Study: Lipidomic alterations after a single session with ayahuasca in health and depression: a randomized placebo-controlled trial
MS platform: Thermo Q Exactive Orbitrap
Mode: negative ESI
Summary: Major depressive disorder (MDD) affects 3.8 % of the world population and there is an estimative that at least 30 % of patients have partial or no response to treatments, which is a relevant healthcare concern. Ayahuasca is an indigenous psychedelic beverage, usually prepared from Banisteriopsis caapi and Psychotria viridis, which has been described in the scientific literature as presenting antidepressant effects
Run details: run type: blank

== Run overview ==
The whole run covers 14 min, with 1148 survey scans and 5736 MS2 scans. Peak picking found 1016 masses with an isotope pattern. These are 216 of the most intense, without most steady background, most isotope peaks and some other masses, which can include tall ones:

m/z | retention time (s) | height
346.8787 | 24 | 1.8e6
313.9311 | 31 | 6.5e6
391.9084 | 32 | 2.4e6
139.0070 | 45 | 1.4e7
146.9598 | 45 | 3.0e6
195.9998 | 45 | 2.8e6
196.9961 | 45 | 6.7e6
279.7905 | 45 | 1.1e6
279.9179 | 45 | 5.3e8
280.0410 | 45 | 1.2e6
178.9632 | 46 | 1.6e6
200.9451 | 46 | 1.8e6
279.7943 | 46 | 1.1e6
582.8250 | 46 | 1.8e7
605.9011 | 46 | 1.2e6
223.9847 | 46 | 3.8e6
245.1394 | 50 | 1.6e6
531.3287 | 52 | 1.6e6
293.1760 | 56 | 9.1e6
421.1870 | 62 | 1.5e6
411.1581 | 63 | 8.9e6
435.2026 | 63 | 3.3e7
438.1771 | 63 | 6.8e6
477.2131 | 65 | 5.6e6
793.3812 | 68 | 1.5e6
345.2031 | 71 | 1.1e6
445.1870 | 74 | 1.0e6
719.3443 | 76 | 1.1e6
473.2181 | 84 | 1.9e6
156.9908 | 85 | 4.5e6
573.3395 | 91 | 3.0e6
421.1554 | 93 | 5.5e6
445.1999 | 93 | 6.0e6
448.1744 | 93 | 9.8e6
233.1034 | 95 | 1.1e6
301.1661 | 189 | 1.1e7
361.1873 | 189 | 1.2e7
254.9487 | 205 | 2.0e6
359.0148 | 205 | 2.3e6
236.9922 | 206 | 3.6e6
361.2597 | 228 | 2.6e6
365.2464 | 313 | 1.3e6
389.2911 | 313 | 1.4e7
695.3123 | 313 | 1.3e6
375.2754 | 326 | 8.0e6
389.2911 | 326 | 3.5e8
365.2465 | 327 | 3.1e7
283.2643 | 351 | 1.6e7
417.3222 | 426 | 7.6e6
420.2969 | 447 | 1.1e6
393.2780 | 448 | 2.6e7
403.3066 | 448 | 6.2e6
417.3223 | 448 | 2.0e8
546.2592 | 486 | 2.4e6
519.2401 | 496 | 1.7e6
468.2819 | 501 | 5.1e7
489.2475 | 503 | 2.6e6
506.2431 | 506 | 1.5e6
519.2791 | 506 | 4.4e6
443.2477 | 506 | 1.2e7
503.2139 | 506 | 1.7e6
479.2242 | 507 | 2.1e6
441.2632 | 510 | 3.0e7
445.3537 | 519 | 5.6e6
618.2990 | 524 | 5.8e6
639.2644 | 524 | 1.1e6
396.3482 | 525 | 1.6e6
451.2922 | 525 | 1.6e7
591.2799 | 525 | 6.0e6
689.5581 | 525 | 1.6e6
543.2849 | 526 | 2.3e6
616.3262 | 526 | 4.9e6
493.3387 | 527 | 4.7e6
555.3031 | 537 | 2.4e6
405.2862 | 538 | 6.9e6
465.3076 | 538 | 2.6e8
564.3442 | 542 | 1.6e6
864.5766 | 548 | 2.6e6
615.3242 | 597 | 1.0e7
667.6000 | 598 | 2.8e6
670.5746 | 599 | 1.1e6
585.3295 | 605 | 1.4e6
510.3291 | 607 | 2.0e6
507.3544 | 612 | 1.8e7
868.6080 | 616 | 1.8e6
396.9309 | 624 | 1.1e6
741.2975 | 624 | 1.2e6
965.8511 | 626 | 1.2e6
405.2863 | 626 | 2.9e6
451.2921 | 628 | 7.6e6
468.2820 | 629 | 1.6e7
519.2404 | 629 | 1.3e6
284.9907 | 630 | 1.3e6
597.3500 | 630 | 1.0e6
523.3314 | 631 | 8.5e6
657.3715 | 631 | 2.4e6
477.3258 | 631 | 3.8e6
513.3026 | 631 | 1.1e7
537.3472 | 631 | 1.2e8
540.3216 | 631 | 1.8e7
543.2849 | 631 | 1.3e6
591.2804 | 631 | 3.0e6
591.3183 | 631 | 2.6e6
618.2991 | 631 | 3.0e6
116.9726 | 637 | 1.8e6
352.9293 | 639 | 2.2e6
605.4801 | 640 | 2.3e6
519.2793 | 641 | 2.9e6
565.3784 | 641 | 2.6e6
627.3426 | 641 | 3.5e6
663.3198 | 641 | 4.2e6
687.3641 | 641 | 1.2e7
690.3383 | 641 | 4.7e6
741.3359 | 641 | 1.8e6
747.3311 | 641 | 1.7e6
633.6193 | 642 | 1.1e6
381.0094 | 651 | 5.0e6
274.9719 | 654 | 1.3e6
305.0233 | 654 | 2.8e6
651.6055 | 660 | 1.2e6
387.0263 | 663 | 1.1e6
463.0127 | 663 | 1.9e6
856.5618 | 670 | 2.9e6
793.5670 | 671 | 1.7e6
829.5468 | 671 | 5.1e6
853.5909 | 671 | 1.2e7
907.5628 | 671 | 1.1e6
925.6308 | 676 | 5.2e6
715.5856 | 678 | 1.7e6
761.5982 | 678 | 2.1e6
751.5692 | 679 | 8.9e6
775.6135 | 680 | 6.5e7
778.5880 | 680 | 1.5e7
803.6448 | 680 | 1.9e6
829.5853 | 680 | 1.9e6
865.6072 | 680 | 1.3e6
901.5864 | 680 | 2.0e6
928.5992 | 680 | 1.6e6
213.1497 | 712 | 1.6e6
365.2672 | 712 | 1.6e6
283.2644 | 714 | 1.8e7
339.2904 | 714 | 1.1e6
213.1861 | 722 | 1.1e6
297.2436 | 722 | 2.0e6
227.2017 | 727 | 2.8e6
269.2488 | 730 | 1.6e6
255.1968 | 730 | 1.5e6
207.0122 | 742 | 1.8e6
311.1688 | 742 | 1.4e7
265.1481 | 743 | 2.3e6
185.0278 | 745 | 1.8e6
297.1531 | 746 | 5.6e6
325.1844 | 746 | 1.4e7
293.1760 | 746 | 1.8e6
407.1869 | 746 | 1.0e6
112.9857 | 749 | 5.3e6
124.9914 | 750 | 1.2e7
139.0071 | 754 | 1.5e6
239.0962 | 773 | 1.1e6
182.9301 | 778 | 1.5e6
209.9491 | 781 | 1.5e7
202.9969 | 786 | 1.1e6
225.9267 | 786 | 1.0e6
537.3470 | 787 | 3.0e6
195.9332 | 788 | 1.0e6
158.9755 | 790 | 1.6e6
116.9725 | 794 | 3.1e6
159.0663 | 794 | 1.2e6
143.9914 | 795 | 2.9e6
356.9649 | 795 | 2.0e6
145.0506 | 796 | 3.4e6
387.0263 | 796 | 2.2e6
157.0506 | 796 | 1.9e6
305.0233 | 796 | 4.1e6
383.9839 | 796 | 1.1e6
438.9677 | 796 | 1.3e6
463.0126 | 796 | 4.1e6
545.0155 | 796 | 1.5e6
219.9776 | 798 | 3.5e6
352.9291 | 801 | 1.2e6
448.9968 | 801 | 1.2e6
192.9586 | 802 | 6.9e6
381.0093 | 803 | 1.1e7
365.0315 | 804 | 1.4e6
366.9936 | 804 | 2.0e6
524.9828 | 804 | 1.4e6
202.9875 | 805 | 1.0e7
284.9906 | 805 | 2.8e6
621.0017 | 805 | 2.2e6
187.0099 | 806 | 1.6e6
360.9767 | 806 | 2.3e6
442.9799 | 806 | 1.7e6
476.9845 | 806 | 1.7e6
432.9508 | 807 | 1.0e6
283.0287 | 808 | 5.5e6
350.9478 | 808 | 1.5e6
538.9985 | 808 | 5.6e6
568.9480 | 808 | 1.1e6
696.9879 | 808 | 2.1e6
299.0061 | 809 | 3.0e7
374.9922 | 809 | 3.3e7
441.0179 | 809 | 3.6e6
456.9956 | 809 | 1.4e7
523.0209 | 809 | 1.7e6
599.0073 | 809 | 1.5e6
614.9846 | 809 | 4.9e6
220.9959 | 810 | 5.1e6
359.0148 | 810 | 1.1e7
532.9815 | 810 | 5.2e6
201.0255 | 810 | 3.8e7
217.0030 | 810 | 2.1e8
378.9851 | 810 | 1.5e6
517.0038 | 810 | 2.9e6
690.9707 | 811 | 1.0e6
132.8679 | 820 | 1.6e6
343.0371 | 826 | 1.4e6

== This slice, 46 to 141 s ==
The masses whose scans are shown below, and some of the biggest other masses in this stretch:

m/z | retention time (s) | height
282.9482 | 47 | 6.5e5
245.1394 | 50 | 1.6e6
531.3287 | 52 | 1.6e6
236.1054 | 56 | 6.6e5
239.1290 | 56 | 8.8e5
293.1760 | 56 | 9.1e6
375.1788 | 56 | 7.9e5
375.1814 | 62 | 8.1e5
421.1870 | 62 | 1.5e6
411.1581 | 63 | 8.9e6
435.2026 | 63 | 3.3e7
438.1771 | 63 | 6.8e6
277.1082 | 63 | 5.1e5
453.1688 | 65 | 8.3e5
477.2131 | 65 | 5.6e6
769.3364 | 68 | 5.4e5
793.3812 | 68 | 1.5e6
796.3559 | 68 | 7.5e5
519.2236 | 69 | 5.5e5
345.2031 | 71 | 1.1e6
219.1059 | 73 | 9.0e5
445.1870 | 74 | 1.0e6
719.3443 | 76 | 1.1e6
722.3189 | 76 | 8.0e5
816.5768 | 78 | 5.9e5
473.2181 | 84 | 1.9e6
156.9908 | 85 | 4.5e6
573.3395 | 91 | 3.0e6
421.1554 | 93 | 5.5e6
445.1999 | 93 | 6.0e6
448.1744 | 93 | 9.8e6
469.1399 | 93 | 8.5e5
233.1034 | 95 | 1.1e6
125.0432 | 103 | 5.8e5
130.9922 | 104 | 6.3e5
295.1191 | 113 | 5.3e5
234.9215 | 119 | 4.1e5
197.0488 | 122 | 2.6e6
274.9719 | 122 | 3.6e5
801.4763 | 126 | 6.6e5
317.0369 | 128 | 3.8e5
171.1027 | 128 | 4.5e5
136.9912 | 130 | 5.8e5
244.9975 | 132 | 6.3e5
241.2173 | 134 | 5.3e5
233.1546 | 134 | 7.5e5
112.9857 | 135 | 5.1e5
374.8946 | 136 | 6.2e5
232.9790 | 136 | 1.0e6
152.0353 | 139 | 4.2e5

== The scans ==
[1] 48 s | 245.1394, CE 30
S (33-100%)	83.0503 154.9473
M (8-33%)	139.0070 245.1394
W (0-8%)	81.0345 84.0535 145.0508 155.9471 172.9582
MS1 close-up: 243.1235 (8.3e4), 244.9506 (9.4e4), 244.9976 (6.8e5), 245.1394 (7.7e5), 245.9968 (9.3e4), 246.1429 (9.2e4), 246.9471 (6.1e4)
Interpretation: Ion formula C12H21O5-; adduct and structure open.
Peaks:
- 81.0345 C5H5O-
- 83.0503 C5H7O-
- 145.0508 C6H9O4-
- 245.1394 precursor

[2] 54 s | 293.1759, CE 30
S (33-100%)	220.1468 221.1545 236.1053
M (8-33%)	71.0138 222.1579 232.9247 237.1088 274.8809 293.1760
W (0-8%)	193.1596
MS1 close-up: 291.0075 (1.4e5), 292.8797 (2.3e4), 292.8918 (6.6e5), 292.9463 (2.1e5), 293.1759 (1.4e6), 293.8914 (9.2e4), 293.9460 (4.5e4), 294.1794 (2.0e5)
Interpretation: Ion formula C17H25O4-; adduct and structure open.
Peaks:
- 71.0138 C3H3O2-
- 193.1596 C13H21O-
- 220.1468 C14H20O2-•
- 221.1545 C14H21O2- (C3H4O2 lost)
- 236.1053 C13H16O4-•
- 293.1760 precursor

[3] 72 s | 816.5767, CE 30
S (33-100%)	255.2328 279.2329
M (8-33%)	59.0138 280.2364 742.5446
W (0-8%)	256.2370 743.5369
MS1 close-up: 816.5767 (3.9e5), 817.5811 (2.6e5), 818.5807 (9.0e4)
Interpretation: Likely formula C42H80NO8P ([M+CH3COO]-, ion C44H83NO10P-).
Peaks:
- 59.0138 C2H3O2-
- 255.2328 C16H31O2-
- 279.2329 C18H31O2-

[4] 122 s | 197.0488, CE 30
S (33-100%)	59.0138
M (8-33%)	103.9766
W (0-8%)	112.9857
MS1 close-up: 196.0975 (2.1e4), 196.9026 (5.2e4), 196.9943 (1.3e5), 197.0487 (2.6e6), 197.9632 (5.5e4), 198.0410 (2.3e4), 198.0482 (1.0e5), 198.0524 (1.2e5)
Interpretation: Small ions: 59.0138 C2H3O2-. Candidate ion formulas, none certain: C6H13O5S-, score 0.67; C8H10N2O2P-, score 0.08. The first would be C6H14O5S as [M-H]-.

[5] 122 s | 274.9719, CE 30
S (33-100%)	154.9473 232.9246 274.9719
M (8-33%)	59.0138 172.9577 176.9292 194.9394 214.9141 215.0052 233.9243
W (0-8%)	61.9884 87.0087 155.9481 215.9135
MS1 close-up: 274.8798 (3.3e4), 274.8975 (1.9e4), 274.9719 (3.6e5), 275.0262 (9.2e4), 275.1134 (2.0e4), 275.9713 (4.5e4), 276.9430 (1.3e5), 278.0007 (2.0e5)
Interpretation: Likely inorganic or metal-containing ion.

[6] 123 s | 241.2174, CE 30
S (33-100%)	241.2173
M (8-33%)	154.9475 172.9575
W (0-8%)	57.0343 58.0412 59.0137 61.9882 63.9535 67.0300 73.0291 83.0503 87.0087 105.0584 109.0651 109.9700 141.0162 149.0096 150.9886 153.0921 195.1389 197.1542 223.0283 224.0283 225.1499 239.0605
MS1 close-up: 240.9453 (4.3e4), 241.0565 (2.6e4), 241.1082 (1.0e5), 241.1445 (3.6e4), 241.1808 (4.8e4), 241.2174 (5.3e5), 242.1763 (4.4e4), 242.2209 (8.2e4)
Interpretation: Best ion formula, uncertain: C15H29O2-.

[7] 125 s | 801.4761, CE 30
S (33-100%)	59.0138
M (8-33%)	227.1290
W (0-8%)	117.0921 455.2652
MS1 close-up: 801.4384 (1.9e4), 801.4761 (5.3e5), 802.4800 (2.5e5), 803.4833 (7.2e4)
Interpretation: Small ions: 117.0921 C6H13O2-, 59.0138 C2H3O2-.

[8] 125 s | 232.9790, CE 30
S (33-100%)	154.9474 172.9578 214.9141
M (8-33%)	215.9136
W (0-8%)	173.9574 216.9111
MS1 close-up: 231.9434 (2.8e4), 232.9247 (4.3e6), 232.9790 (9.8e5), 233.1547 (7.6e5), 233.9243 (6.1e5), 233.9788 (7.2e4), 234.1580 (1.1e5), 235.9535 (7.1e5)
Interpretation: Likely inorganic or metal-containing ion. The spectrum may be mixed.

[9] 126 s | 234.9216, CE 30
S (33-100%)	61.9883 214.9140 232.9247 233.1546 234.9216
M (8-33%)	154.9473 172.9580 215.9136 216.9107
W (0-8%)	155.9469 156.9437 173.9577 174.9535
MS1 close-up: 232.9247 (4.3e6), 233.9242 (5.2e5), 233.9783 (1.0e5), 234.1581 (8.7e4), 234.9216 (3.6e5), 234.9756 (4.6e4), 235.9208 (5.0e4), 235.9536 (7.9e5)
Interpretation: Likely inorganic or metal-containing ion.

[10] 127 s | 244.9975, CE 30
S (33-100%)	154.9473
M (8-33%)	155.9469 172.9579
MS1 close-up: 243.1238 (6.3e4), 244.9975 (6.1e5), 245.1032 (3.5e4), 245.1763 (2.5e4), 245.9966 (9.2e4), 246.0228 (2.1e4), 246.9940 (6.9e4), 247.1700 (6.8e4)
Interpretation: Likely inorganic or metal-containing ion.

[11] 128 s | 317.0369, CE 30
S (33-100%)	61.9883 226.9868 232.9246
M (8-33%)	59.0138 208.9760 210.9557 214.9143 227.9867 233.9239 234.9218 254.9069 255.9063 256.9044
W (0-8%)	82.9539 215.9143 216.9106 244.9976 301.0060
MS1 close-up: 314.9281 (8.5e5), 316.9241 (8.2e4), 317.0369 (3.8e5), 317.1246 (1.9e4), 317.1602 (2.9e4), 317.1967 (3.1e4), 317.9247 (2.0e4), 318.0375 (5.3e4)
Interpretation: Likely inorganic or metal-containing ion.

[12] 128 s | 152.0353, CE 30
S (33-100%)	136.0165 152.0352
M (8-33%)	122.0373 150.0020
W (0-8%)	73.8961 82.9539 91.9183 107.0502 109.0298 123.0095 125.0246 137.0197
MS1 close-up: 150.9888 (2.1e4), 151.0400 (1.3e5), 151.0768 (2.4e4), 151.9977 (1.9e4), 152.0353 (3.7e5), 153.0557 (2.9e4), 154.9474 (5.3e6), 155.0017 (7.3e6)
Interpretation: Tentatively 4-methyl-2-nitrophenol, Cc1ccc(O)c([N+](=O)[O-])c1 or a related isomer (C7H7NO3, [M-H]-).

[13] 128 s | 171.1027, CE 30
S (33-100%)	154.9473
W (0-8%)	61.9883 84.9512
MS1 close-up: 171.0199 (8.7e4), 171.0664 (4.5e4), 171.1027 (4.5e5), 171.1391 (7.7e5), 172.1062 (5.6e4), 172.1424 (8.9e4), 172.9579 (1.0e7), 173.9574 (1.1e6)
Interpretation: Best ion formula, uncertain: C9H15O3-. Some main peaks are unassigned, so the spectrum may be mixed. The spectrum may be mixed.

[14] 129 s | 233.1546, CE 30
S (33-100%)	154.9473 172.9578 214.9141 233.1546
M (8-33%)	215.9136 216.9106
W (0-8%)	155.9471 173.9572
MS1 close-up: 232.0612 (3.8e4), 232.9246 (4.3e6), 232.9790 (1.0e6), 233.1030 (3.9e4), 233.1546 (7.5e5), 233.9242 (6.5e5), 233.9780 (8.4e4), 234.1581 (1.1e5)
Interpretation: Likely inorganic or metal-containing ion. The spectrum may be mixed.

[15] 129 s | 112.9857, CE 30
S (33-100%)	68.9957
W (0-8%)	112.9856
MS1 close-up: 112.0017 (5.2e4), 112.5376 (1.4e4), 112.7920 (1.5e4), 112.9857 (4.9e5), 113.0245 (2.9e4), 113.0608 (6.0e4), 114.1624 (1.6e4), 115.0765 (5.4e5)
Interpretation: Likely Trifluoroacetic acid, O=C(O)C(F)(F)F (C2HF3O2, [M-H]-). Class: Carboxylic acids and derivatives. A better scan would help confirm this.
Peaks:
- 68.9957 CF3- (CO2 lost)
- 112.9856 precursor
Ranked candidates for C2HF3O2 [M-H]-:
- Trifluoroacetic acid, O=C(O)C(F)(F)F (0.77)
- something else (0.23)

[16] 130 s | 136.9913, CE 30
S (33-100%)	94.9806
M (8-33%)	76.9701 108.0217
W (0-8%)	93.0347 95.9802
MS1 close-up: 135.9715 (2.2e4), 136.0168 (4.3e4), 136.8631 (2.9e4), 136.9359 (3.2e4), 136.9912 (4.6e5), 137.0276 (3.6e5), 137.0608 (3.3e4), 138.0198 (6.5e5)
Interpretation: Likely inorganic or metal-containing ion. The spectrum may be mixed.

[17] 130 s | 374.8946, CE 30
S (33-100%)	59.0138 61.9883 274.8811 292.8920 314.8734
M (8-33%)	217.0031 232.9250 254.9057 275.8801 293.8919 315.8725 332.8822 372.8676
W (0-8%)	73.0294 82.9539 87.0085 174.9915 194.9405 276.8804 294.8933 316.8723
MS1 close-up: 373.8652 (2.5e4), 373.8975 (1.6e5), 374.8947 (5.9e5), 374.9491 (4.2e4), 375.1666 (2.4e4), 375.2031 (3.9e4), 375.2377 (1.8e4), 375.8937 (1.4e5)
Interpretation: Likely inorganic or metal-containing ion.

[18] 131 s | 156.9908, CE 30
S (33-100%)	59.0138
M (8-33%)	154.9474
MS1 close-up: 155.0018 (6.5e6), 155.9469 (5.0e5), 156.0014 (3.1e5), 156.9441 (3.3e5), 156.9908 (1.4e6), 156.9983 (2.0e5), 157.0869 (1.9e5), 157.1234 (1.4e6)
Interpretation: Losses from the precursor: H3PO4 to 59.0138. Small ions: 59.0138 C2H3O2-. The spectrum may be mixed.

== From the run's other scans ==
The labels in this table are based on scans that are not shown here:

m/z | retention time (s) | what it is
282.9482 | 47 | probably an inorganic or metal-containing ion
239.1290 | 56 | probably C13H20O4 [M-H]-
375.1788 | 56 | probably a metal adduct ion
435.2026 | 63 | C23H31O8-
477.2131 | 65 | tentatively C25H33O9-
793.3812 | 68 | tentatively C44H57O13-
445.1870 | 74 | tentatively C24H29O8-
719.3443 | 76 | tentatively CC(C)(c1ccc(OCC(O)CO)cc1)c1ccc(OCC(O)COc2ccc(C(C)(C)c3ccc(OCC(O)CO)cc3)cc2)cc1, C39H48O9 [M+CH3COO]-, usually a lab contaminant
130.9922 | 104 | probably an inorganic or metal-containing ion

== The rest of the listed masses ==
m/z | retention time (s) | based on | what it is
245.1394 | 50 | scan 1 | C12H21O5-
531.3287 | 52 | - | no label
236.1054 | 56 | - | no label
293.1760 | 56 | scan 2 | C17H25O4-
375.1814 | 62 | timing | probably [M-H]- of the molecule that gives 435.2026 (C21H28O6)
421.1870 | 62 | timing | probably [M+HCOO]- of the molecule that gives 435.2026 (C21H28O6)
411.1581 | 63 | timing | probably [M+Cl]- of the molecule that gives 435.2026 (C21H28O6)
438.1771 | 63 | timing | probably [M+NO3]- of the molecule that gives 435.2026 (C21H28O6)
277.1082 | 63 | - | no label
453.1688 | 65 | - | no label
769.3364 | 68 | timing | probably [M+Cl]- of the molecule that gives 793.3812 (tentatively C42H54O11)
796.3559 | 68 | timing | probably [M+NO3]- of the molecule that gives 793.3812 (tentatively C42H54O11)
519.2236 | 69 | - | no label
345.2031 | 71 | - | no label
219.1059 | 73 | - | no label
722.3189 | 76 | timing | probably [M+NO3]- of the molecule that gives 719.3443 (C39H48O9), usually a lab contaminant
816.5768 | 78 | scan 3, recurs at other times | probably C42H80NO8P [M+CH3COO]- (perhaps background, or a peak's tail)
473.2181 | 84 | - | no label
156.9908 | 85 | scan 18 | no label
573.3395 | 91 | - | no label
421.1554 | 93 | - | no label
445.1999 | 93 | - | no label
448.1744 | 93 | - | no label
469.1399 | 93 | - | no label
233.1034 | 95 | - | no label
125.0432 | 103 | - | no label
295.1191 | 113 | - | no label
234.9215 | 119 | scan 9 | probably an inorganic or metal-containing ion
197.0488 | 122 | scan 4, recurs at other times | no label (perhaps background, or a peak's tail)
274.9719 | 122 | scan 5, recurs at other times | probably an inorganic or metal-containing ion (perhaps background, or a peak's tail)
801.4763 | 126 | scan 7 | no label
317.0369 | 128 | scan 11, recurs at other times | probably an inorganic or metal-containing ion (perhaps background, or a peak's tail)
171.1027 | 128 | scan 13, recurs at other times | tentatively C9H15O3- (the spectrum may be mixed) (perhaps background, or a peak's tail)
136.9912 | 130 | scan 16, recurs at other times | probably an inorganic or metal-containing ion (perhaps background, or a peak's tail)
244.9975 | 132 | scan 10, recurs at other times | probably an inorganic or metal-containing ion (perhaps background, or a peak's tail)
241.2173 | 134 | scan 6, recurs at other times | tentatively C15H29O2- (perhaps background, or a peak's tail)
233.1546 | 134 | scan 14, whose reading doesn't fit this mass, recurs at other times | no label (perhaps background, or a peak's tail)
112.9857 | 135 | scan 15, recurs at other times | likely Trifluoroacetic acid, C2HF3O2 [M-H]-, usually a lab contaminant (perhaps background, or a peak's tail)
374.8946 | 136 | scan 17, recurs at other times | probably an inorganic or metal-containing ion (perhaps background, or a peak's tail)
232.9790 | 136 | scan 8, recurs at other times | probably an inorganic or metal-containing ion (perhaps background, or a peak's tail)
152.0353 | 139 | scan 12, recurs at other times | tentatively 4-methyl-2-nitrophenol or an isomer, C7H7NO3 [M-H]- (perhaps background, or a peak's tail)

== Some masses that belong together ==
- At 63 s, 5 masses probably come from one molecule, C21H28O6: 435.2026 [M+CH3COO]-, 375.1814 [M-H]-, 421.1870 [M+HCOO]-, 411.1581 [M+Cl]- and 438.1771 [M+NO3]-.
- At 68 s, 3 masses probably come from one molecule, C42H54O11: 793.3812 [M+CH3COO]-, 769.3364 [M+Cl]- and 796.3559 [M+NO3]-.
- At 76 s, 2 masses probably come from one molecule, tentatively CC(C)(c1ccc(OCC(O)CO)cc1)c1ccc(OCC(O)COc2ccc(C(C)(C)c3ccc(OCC(O)CO)cc3)cc2)cc1 (C39H48O9), usually a lab contaminant: 719.3443 [M+CH3COO]- and 722.3189 [M+NO3]-.